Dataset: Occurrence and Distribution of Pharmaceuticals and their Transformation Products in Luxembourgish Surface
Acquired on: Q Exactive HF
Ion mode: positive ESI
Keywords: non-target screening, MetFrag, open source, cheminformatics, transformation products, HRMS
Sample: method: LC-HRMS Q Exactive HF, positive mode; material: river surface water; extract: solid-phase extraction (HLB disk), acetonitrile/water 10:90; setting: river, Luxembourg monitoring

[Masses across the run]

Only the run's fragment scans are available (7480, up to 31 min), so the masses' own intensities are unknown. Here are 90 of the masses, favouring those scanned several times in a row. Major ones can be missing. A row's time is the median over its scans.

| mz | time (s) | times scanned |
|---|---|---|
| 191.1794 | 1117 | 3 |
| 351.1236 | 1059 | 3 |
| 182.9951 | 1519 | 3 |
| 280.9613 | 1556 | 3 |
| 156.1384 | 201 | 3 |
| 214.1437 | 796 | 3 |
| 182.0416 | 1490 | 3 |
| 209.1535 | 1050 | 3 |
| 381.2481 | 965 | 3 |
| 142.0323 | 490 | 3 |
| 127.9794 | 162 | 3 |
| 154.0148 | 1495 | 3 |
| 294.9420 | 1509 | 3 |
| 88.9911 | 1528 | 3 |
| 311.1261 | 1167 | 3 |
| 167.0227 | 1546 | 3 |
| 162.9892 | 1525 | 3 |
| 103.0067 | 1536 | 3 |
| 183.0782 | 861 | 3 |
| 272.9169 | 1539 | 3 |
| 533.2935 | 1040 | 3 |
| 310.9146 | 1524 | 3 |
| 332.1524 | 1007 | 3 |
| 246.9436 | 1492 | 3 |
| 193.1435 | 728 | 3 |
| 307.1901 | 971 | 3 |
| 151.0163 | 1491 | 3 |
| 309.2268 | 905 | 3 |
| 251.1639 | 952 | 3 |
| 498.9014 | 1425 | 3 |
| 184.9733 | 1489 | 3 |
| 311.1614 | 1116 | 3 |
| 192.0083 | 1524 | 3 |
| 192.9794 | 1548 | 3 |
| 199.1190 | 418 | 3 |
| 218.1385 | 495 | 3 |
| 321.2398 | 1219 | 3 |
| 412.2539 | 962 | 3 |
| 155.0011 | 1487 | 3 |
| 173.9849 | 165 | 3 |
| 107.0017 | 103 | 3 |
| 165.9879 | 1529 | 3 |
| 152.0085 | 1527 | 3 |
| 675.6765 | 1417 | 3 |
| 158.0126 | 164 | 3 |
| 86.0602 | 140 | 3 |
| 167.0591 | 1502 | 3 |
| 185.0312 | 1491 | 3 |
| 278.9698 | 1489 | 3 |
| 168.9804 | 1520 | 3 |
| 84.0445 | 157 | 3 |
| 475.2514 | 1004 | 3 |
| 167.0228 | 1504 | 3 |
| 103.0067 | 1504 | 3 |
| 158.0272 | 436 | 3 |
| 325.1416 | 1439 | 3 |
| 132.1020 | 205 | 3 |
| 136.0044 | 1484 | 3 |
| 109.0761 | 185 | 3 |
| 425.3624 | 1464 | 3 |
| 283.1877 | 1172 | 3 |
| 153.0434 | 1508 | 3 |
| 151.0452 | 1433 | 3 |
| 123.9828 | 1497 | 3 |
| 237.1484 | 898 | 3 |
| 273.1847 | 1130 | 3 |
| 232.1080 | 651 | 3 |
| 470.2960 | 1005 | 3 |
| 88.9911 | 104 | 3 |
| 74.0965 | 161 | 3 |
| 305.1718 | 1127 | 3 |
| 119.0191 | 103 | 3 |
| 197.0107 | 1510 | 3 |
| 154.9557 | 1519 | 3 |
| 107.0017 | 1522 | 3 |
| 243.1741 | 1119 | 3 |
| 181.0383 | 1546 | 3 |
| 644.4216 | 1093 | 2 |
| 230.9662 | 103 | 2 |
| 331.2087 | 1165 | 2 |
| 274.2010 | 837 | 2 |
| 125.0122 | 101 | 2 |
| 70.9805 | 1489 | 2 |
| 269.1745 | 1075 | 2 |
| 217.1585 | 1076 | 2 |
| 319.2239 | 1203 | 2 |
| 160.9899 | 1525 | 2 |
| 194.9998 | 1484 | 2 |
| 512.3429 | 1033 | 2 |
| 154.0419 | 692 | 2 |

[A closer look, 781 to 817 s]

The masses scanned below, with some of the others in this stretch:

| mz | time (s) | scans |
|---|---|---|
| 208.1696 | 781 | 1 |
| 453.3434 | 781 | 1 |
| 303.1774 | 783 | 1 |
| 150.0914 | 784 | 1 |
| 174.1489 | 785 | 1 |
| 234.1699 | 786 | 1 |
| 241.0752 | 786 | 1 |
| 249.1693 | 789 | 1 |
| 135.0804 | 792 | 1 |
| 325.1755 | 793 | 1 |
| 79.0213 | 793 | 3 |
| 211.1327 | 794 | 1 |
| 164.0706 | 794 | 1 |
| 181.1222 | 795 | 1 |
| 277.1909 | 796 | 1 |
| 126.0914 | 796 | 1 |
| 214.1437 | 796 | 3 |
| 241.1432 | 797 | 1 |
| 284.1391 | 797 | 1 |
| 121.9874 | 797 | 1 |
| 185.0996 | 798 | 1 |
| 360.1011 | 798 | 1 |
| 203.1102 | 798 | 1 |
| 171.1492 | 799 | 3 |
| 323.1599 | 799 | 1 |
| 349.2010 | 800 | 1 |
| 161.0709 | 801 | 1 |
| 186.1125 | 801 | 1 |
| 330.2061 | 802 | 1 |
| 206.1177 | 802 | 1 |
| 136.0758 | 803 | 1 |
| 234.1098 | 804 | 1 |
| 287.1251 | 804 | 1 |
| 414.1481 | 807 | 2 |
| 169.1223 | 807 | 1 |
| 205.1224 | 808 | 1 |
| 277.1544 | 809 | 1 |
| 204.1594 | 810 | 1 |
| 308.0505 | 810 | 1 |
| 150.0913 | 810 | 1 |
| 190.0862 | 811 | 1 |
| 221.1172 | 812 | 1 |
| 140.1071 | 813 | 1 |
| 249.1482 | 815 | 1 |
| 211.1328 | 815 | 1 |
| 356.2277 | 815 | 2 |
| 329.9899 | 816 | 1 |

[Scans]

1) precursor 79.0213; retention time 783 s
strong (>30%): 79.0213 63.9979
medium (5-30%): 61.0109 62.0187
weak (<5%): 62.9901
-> [M+H]+ of C2H6OS: Dimethyl sulfoxide, C[S+](C)[O-].
Candidates for C2H6OS [M+H]+, with the chance of each: Dimethyl sulfoxide, C[S+](C)[O-] 90%; something else 10%
Peak formulas, by exact mass: 79.0213 C2H7OS+ (precursor); 61.0109 C2H5S+ (H2O lost)

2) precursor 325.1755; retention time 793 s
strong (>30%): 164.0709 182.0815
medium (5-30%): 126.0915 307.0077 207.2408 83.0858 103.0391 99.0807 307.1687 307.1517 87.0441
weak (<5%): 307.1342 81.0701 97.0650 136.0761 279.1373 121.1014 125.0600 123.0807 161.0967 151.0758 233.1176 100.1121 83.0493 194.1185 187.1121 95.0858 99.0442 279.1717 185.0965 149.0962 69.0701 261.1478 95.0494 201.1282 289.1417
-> Ion C16H25N2O5+, likely [M+H]+ of C16H24N2O5; structure open.
Peak formulas, by exact mass: 182.0815 C9H12NO3+ (C7H13NO2 lost); 164.0709 C9H10NO2+ (C7H15NO3 lost); 136.0761 C8H10NO+ (C8H15NO4 lost); 126.0915 C7H12NO+ (C9H13NO4 lost); 121.1014 C9H13+; 103.0391 C4H7O3+; 99.0807 C6H11O+; 97.0650 C6H9O+; 87.0441 C4H7O2+; 83.0858 C6H11+; 81.0701 C6H9+

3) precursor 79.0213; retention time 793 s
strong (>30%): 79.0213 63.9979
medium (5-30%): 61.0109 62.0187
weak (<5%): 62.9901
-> [M+H]+ of C2H6OS: Dimethyl sulfoxide, C[S+](C)[O-].
Candidates for C2H6OS [M+H]+, with the chance of each: Dimethyl sulfoxide, C[S+](C)[O-] 90%; something else 10%
Peak formulas, by exact mass: 79.0213 C2H7OS+ (precursor); 61.0109 C2H5S+ (H2O lost)

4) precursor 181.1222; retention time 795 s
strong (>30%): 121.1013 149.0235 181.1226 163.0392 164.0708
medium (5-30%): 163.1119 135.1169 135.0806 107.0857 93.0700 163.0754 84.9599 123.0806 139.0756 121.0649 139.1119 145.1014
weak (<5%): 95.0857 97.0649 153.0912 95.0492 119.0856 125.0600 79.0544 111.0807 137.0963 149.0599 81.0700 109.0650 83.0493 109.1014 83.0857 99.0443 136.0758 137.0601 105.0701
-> Ion C11H17O2+, likely [M+H]+ of C11H16O2; structure open.
Candidates for C11H16O2 [M+H]+, with the chance of each: Dihydroactinidiolide, CC1(C)CCCC2(C)OC(=O)C=C12 22%; something else 78%
Peak formulas, by exact mass: 181.1226 C11H17O2+ (precursor); 163.1119 C11H15O+ (H2O lost); 153.0912 C9H13O2+ (C2H4 lost); 145.1014 C11H13+ (2 H2O lost); 139.1119 C9H15O+ (C2H2O lost); 139.0756 C8H11O2+ (C3H6 lost); 135.1169 C10H15+ (CH2O2 lost); 135.0806 C9H11O+ (C2H6O lost); 123.0806 C8H11O+ (C3H6O lost); 121.1013 C9H13+ (C2H4O2 lost); 121.0649 C8H9O+ (C3H8O lost); 107.0857 C8H11+ (C3H6O2 lost); 97.0649 C6H9O+ (C5H8O lost); 95.0857 C7H11+ (C4H6O2 lost); 93.0700 C7H9+ (C4H8O2 lost)

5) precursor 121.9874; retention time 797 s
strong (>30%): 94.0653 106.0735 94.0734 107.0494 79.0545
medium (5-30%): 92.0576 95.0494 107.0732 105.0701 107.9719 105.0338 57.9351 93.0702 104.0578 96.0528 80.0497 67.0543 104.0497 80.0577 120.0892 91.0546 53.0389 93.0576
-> Not annotated.

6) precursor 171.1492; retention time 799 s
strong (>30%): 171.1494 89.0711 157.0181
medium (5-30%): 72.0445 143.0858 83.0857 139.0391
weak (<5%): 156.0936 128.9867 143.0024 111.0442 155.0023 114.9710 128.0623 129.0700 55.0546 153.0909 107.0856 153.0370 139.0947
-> [M+H]+ of C9H18N2O; a weak lead is 3-Cyclohexyl-1,1-dimethylurea, CN(C)C(=O)NC1CCCCC1 or something close to it.
Candidates for C9H18N2O [M+H]+, with the chance of each: 3-Cyclohexyl-1,1-dimethylurea, CN(C)C(=O)NC1CCCCC1 28%; something else 72%
Peak formulas, by exact mass: 171.1494 C9H19N2O+ (precursor); 89.0711 C3H9N2O+ (C6H10 lost); 83.0857 C6H11+ (C3H8N2O lost); 72.0445 C3H6NO+ (C6H13N lost)

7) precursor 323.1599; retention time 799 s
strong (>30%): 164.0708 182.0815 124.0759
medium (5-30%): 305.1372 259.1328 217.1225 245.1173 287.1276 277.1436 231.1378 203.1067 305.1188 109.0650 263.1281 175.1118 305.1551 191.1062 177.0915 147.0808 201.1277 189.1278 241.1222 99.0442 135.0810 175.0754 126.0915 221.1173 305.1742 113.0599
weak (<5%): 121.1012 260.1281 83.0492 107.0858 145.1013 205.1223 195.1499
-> Best ion formula, uncertain: C16H23N2O5+.
Peak formulas, by exact mass: 263.1281 C15H19O4+ (CH4N2O lost); 260.1281 C15H18NO3+ (CH5NO2 lost); 245.1173 C15H17O3+ (CH6N2O2 lost); 231.1378 C15H19O2+ (CH4N2O3 lost); 221.1173 C13H17O3+ (C3H6N2O2 lost); 217.1225 C14H17O2+ (C2H6N2O3 lost); 205.1223 C13H17O2+ (C3H6N2O3 lost); 203.1067 C13H15O2+ (C3H8N2O3 lost); 201.1277 C14H17O+ (C2H6N2O4 lost); 195.1499 C11H19N2O+ (C5H4O4 lost); 191.1062 C12H15O2+ (C4H8N2O3 lost); 189.1278 C13H17O+ (C3H6N2O4 lost); 182.0815 C9H12NO3+ (C7H11NO2 lost); 177.0915 C11H13O2+ (C5H10N2O3 lost); 175.1118 C12H15O+ (C4H8N2O4 lost); 175.0754 C11H11O2+ (C5H12N2O3 lost); 164.0708 C9H10NO2+ (C7H13NO3 lost); 147.0808 C10H11O+ (C6H12N2O4 lost); 145.1013 C11H13+ (C5H10N2O5 lost); 135.0810 C9H11O+ (C7H12N2O4 lost); 126.0915 C7H12NO+ (C9H11NO4 lost); 124.0759 C7H10NO+ (C9H13NO4 lost); 121.1012 C9H13+; 113.0599 C6H9O2+; 109.0650 C7H9O+; 107.0858 C8H11+; 99.0442 C5H7O2+; 83.0492 C5H7O+

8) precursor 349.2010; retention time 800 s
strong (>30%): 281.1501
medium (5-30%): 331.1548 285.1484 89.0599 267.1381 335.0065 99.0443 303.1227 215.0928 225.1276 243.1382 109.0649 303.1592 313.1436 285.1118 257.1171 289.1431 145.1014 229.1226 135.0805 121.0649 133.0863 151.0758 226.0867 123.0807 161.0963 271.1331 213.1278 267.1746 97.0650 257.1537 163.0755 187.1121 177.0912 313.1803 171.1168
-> Composition C20H29O5+; not identified further.

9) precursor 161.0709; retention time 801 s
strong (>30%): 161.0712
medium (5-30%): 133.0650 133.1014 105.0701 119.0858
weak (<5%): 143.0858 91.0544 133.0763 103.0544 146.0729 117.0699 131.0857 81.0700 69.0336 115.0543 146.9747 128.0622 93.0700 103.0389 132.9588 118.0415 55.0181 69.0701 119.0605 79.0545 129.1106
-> Ion C9H9N2O+, likely [M+H]+ of C9H8N2O; structure open.

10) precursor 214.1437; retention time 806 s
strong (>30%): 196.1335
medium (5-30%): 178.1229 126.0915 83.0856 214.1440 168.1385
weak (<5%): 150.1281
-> Composition C11H20NO3+; not identified further.
Peak formulas, by exact mass: 214.1440 C11H20NO3+ (precursor); 196.1335 C11H18NO2+ (H2O lost); 178.1229 C11H16NO+ (2 H2O lost); 168.1385 C10H18NO+ (CH2O2 lost); 126.0915 C7H12NO+ (C4H8O2 lost); 83.0856 C6H11+ (C5H9NO3 lost)

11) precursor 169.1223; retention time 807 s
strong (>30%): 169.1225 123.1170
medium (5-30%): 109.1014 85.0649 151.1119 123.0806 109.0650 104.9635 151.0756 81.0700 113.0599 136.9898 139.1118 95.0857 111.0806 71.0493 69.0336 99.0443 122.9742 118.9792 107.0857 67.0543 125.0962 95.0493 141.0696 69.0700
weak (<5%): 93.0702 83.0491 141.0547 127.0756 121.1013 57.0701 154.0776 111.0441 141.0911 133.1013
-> Composition C10H17O2+; not identified further.
Peak formulas, by exact mass: 169.1225 C10H17O2+ (precursor); 151.1119 C10H15O+ (H2O lost); 141.0911 C8H13O2+ (C2H4 lost); 139.1118 C9H15O+ (CH2O lost); 133.1013 C10H13+ (2 H2O lost); 127.0756 C7H11O2+ (C3H6 lost); 125.0962 C8H13O+ (C2H4O lost); 123.1170 C9H15+ (CH2O2 lost); 123.0806 C8H11O+ (C2H6O lost); 121.1013 C9H13+ (CH4O2 lost); 113.0599 C6H9O2+ (C4H8 lost); 111.0806 C7H11O+ (C3H6O lost); 111.0441 C6H7O2+ (C4H10 lost); 109.1014 C8H13+ (C2H4O2 lost); 109.0650 C7H9O+ (C3H8O lost); 107.0857 C8H11+ (C2H6O2 lost); 99.0443 C5H7O2+ (C5H10 lost); 95.0857 C7H11+ (C3H6O2 lost); 95.0493 C6H7O+ (C4H10O lost); 93.0702 C7H9+ (C3H8O2 lost); 85.0649 C5H9O+ (C5H8O lost); 83.0491 C5H7O+ (C5H10O lost); 81.0700 C6H9+ (C4H8O2 lost); 71.0493 C4H7O+ (C6H10O lost); 69.0700 C5H9+ (C5H8O2 lost); 69.0336 C4H5O+ (C6H12O lost); 67.0543 C5H7+ (C5H10O2 lost); 57.0701 C4H9+ (C6H8O2 lost)

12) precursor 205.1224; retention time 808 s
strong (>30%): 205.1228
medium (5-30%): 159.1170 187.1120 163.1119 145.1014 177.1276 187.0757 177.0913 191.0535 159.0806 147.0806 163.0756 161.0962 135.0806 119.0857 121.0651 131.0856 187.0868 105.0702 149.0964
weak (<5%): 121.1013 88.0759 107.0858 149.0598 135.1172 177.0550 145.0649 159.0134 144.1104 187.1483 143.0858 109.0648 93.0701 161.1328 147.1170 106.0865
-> Composition C13H17O2+; not identified further.
Peak formulas, by exact mass: 205.1228 C13H17O2+ (precursor); 187.1120 C13H15O+ (H2O lost); 177.1276 C12H17O+ (CO lost); 177.0913 C11H13O2+ (C2H4 lost); 163.1119 C11H15O+ (C2H2O lost); 163.0756 C10H11O2+ (C3H6 lost); 161.1328 C12H17+ (CO2 lost); 161.0962 C11H13O+ (C2H4O lost); 159.1170 C12H15+ (CH2O2 lost); 159.0806 C11H11O+ (C2H6O lost); 149.0964 C10H13O+ (C3H4O lost); 149.0598 C9H9O2+ (C4H8 lost); 147.1170 C11H15+ (C2H2O2 lost); 147.0806 C10H11O+ (C3H6O lost); 145.1014 C11H13+ (C2H4O2 lost); 145.0649 C10H9O+ (C3H8O lost); 143.0858 C11H11+ (C2H6O2 lost); 135.1172 C10H15+ (C3H2O2 lost); 135.0806 C9H11O+ (C4H6O lost); 131.0856 C10H11+ (C3H6O2 lost); 121.1013 C9H13+ (C4H4O2 lost); 121.0651 C8H9O+ (C5H8O lost); 119.0857 C9H11+ (C4H6O2 lost); 109.0648 C7H9O+ (C6H8O lost); 107.0858 C8H11+ (C5H6O2 lost); 105.0702 C8H9+ (C5H8O2 lost); 93.0701 C7H9+ (C6H8O2 lost)

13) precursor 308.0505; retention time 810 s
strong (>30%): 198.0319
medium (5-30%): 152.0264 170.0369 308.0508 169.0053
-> [M+H]+ of C15H14ClNO2S: Clopidogrel carboxylic acid, O=C(O)C(c1ccccc1Cl)N1CCc2sccc2C1.
Candidates for C15H14ClNO2S [M+H]+, with the chance of each: Clopidogrel carboxylic acid, O=C(O)C(c1ccccc1Cl)N1CCc2sccc2C1 99%; something else 1%
Peak formulas, by exact mass: 308.0508 C15H15ClNO2S+ (precursor); 198.0319 C9H9ClNO2+ (C6H6S lost); 170.0369 C8H9ClNO+ (C7H6OS lost); 169.0053 C8H6ClO2+ (piece *C(C(=O)O)c1ccccc1Cl); 152.0264 C8H7ClN+ (C7H8O2S lost)

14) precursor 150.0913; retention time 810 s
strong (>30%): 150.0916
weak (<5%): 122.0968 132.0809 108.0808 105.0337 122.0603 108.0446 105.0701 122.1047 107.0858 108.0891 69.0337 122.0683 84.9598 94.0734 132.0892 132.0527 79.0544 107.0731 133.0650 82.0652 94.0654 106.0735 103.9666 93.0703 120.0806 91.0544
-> Composition C9H12NO+; not identified further.
Peak formulas, by exact mass: 150.0916 C9H12NO+ (precursor); 133.0650 C9H9O+ (NH3 lost); 132.0809 C9H10N+ (H2O lost); 122.0968 C8H12N+ (CO lost); 122.0603 C7H8NO+ (C2H4 lost); 120.0806 C8H10N+ (CH2O lost); 108.0808 C7H10N+ (C2H2O lost); 108.0446 C6H6NO+ (C3H6 lost); 107.0858 C8H11+ (HNCO lost); 107.0731 C7H9N+•; 105.0701 C8H9+ (CH3NO lost); 105.0337 C7H5O+ (C2H7N lost); 94.0654 C6H8N+ (C3H4O lost); 93.0703 C7H9+ (C2H3NO lost); 91.0544 C7H7+ (C2H5NO lost); 82.0652 C5H8N+ (C4H4O lost); 79.0544 C6H7+ (C3H5NO lost); 69.0337 C4H5O+ (C5H7N lost)

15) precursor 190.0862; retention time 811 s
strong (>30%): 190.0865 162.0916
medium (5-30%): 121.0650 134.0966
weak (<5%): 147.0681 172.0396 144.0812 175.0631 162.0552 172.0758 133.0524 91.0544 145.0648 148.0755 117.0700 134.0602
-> Composition C11H12NO2+; not identified further.
Peak formulas, by exact mass: 190.0865 C11H12NO2+ (precursor); 162.0916 C10H12NO+ (CO lost); 147.0681 C9H9NO+•; 144.0812 C10H10N+ (CH2O2 lost); 134.0966 C9H12N+ (C2O2 lost); 121.0650 C8H9O+ (C3H3NO lost)

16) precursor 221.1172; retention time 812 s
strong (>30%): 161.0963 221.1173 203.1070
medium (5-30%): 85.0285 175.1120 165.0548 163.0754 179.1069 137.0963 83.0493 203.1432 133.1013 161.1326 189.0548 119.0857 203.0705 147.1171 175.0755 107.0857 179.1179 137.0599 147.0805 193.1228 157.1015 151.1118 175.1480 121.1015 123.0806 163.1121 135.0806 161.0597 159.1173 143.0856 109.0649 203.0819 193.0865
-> Composition C13H17O3+; not identified further.
Peak formulas, by exact mass: 221.1173 C13H17O3+ (precursor); 203.1070 C13H15O2+ (H2O lost); 193.1228 C12H17O2+ (CO lost); 193.0865 C11H13O3+ (C2H4 lost); 179.1069 C11H15O2+ (C2H2O lost); 175.1120 C12H15O+ (CH2O2 lost); 175.0755 C11H11O2+ (C2H6O lost); 165.0548 C9H9O3+ (C4H8 lost); 163.1121 C11H15O+ (C2H2O2 lost); 163.0754 C10H11O2+ (C3H6O lost); 161.0963 C11H13O+ (C2H4O2 lost); 161.0597 C10H9O2+ (C3H8O lost); 159.1173 C12H15+ (CH2O3 lost); 157.1015 C12H13+ (CH2O2 + H2O lost); 151.1118 C10H15O+ (C3H2O2 lost); 147.1171 C11H15+ (C2H2O3 lost); 147.0805 C10H11O+ (C3H6O2 lost); 143.0856 C11H11+ (C2H6O3 lost); 137.0963 C9H13O+ (C4H4O2 lost); 137.0599 C8H9O2+ (C5H8O lost); 135.0806 C9H11O+ (C4H6O2 lost); 133.1013 C10H13+ (C3H4O3 lost); 123.0806 C8H11O+ (C5H6O2 lost); 121.1015 C9H13+ (C4H4O3 lost); 119.0857 C9H11+ (C4H6O3 lost); 109.0649 C7H9O+ (C6H8O2 lost); 107.0857 C8H11+ (C5H6O3 lost); 85.0285 C4H5O2+ (C9H12O lost); 83.0493 C5H7O+ (C8H10O2 lost)

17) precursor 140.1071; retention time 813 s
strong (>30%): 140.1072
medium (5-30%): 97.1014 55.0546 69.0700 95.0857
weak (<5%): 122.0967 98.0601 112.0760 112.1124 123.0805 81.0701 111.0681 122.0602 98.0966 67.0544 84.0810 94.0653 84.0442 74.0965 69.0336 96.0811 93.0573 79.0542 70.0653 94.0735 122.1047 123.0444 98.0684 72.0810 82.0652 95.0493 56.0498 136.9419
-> Composition C8H14NO+; not identified further.
Peak formulas, by exact mass: 140.1072 C8H14NO+ (precursor); 123.0805 C8H11O+ (NH3 lost); 122.0967 C8H12N+ (H2O lost); 112.1124 C7H14N+ (CO lost); 112.0760 C6H10NO+ (C2H4 lost); 98.0966 C6H12N+ (C2H2O lost); 98.0601 C5H8NO+ (C3H6 lost); 97.1014 C7H13+ (HNCO lost); 95.0857 C7H11+ (CH3NO lost); 94.0653 C6H8N+ (C2H6O lost); 84.0810 C5H10N+ (C3H4O lost); 84.0442 C4H6NO+ (C4H8 lost); 81.0701 C6H9+ (C2H5NO lost); 74.0965 C4H12N+ (C4H2O lost); 69.0700 C5H9+ (C3H5NO lost); 67.0544 C5H7+ (C3H7NO lost); 55.0546 C4H7+ (C4H7NO lost)

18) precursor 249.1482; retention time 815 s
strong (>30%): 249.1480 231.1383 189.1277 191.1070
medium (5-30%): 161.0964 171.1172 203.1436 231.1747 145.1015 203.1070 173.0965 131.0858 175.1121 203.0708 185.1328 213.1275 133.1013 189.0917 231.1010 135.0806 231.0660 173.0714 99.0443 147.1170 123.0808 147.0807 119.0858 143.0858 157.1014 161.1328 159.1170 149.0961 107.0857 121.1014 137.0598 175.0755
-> Ion C15H21O3+, likely [M+H]+ of C15H20O3; structure open.
Peak formulas, by exact mass: 249.1480 C15H21O3+ (precursor); 231.1383 C15H19O2+ (H2O lost); 213.1275 C15H17O+ (2 H2O lost); 203.1436 C14H19O+ (CH2O2 lost); 203.1070 C13H15O2+ (C2H6O lost); 191.1070 C12H15O2+ (C3H6O lost); 189.1277 C13H17O+ (C2H4O2 lost); 189.0917 C12H13O2+ (C3H8O lost); 185.1328 C14H17+ (CH2O2 + H2O lost); 175.1121 C12H15O+ (C3H6O2 lost); 175.0755 C11H11O2+ (C4H10O lost); 173.0965 C12H13O+ (C3H8O2 lost); 171.1172 C13H15+ (C2H6O3 lost); 161.1328 C12H17+ (C3H4O3 lost); 161.0964 C11H13O+ (C4H8O2 lost); 159.1170 C12H15+ (C3H6O3 lost); 157.1014 C12H13+ (C3H8O3 lost); 149.0961 C10H13O+ (C5H8O2 lost); 147.1170 C11H15+ (C4H6O3 lost); 147.0807 C10H11O+ (C5H10O2 lost); 145.1015 C11H13+ (C4H8O3 lost); 143.0858 C11H11+ (C4H10O3 lost); 137.0598 C8H9O2+ (C7H12O lost); 135.0806 C9H11O+ (C6H10O2 lost); 133.1013 C10H13+ (C5H8O3 lost); 131.0858 C10H11+ (C5H10O3 lost); 123.0808 C8H11O+ (C7H10O2 lost); 121.1014 C9H13+ (C6H8O3 lost); 119.0858 C9H11+ (C6H10O3 lost); 107.0857 C8H11+ (C7H10O3 lost); 99.0443 C5H7O2+ (C10H14O lost)

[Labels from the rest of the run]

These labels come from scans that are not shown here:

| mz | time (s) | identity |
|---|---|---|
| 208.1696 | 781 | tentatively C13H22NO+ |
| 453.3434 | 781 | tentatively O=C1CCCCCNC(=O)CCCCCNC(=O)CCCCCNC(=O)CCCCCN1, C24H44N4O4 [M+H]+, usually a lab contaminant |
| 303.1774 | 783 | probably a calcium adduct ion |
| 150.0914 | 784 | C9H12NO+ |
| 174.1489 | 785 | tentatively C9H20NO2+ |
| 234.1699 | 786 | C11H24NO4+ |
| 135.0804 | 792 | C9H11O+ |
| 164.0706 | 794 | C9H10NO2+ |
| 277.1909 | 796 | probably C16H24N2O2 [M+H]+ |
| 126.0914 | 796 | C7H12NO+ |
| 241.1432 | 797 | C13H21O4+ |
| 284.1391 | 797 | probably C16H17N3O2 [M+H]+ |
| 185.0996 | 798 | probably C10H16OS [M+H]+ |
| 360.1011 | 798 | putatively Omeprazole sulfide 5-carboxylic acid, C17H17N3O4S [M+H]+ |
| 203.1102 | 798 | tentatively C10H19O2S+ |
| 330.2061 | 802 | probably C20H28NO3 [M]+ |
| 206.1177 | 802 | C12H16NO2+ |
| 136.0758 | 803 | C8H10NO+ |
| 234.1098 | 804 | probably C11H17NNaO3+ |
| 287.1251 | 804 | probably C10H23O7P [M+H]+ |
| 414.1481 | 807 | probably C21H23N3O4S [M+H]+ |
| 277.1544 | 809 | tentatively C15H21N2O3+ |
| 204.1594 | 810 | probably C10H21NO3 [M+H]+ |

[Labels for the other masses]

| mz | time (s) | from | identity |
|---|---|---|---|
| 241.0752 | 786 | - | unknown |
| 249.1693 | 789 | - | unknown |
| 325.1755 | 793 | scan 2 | probably C16H24N2O5 [M+H]+ |
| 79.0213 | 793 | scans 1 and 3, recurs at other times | Dimethyl sulfoxide, C2H6OS [M+H]+, usually a lab contaminant (perhaps background, or a peak's tail) |
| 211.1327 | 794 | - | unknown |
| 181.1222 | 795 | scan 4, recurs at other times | probably C11H16O2 [M+H]+ (perhaps background, or a peak's tail) |
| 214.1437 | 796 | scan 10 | C11H20NO3+ |
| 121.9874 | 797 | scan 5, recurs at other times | unknown (perhaps background, or a peak's tail) |
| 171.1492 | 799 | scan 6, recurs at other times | tentatively 3-Cyclohexyl-1,1-dimethylurea or an isomer, C9H18N2O [M+H]+ (perhaps background, or a peak's tail) |
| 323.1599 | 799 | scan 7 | tentatively C16H23N2O5+ |
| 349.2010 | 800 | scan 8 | probably C20H29O5+ |
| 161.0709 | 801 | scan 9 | probably C9H8N2O [M+H]+ |
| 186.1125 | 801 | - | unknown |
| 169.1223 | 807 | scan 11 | C10H17O2+ |
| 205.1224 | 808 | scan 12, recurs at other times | C13H17O2+ (perhaps background, or a peak's tail) |
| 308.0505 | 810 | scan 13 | Clopidogrel carboxylic acid, C15H14ClNO2S [M+H]+ |
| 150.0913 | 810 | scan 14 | C9H12NO+ |
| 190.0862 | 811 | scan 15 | C11H12NO2+ |
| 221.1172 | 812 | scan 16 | C13H17O3+ |
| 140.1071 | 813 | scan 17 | C8H14NO+ |
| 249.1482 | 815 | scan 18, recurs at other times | probably C15H20O3 [M+H]+ (perhaps background, or a peak's tail) |
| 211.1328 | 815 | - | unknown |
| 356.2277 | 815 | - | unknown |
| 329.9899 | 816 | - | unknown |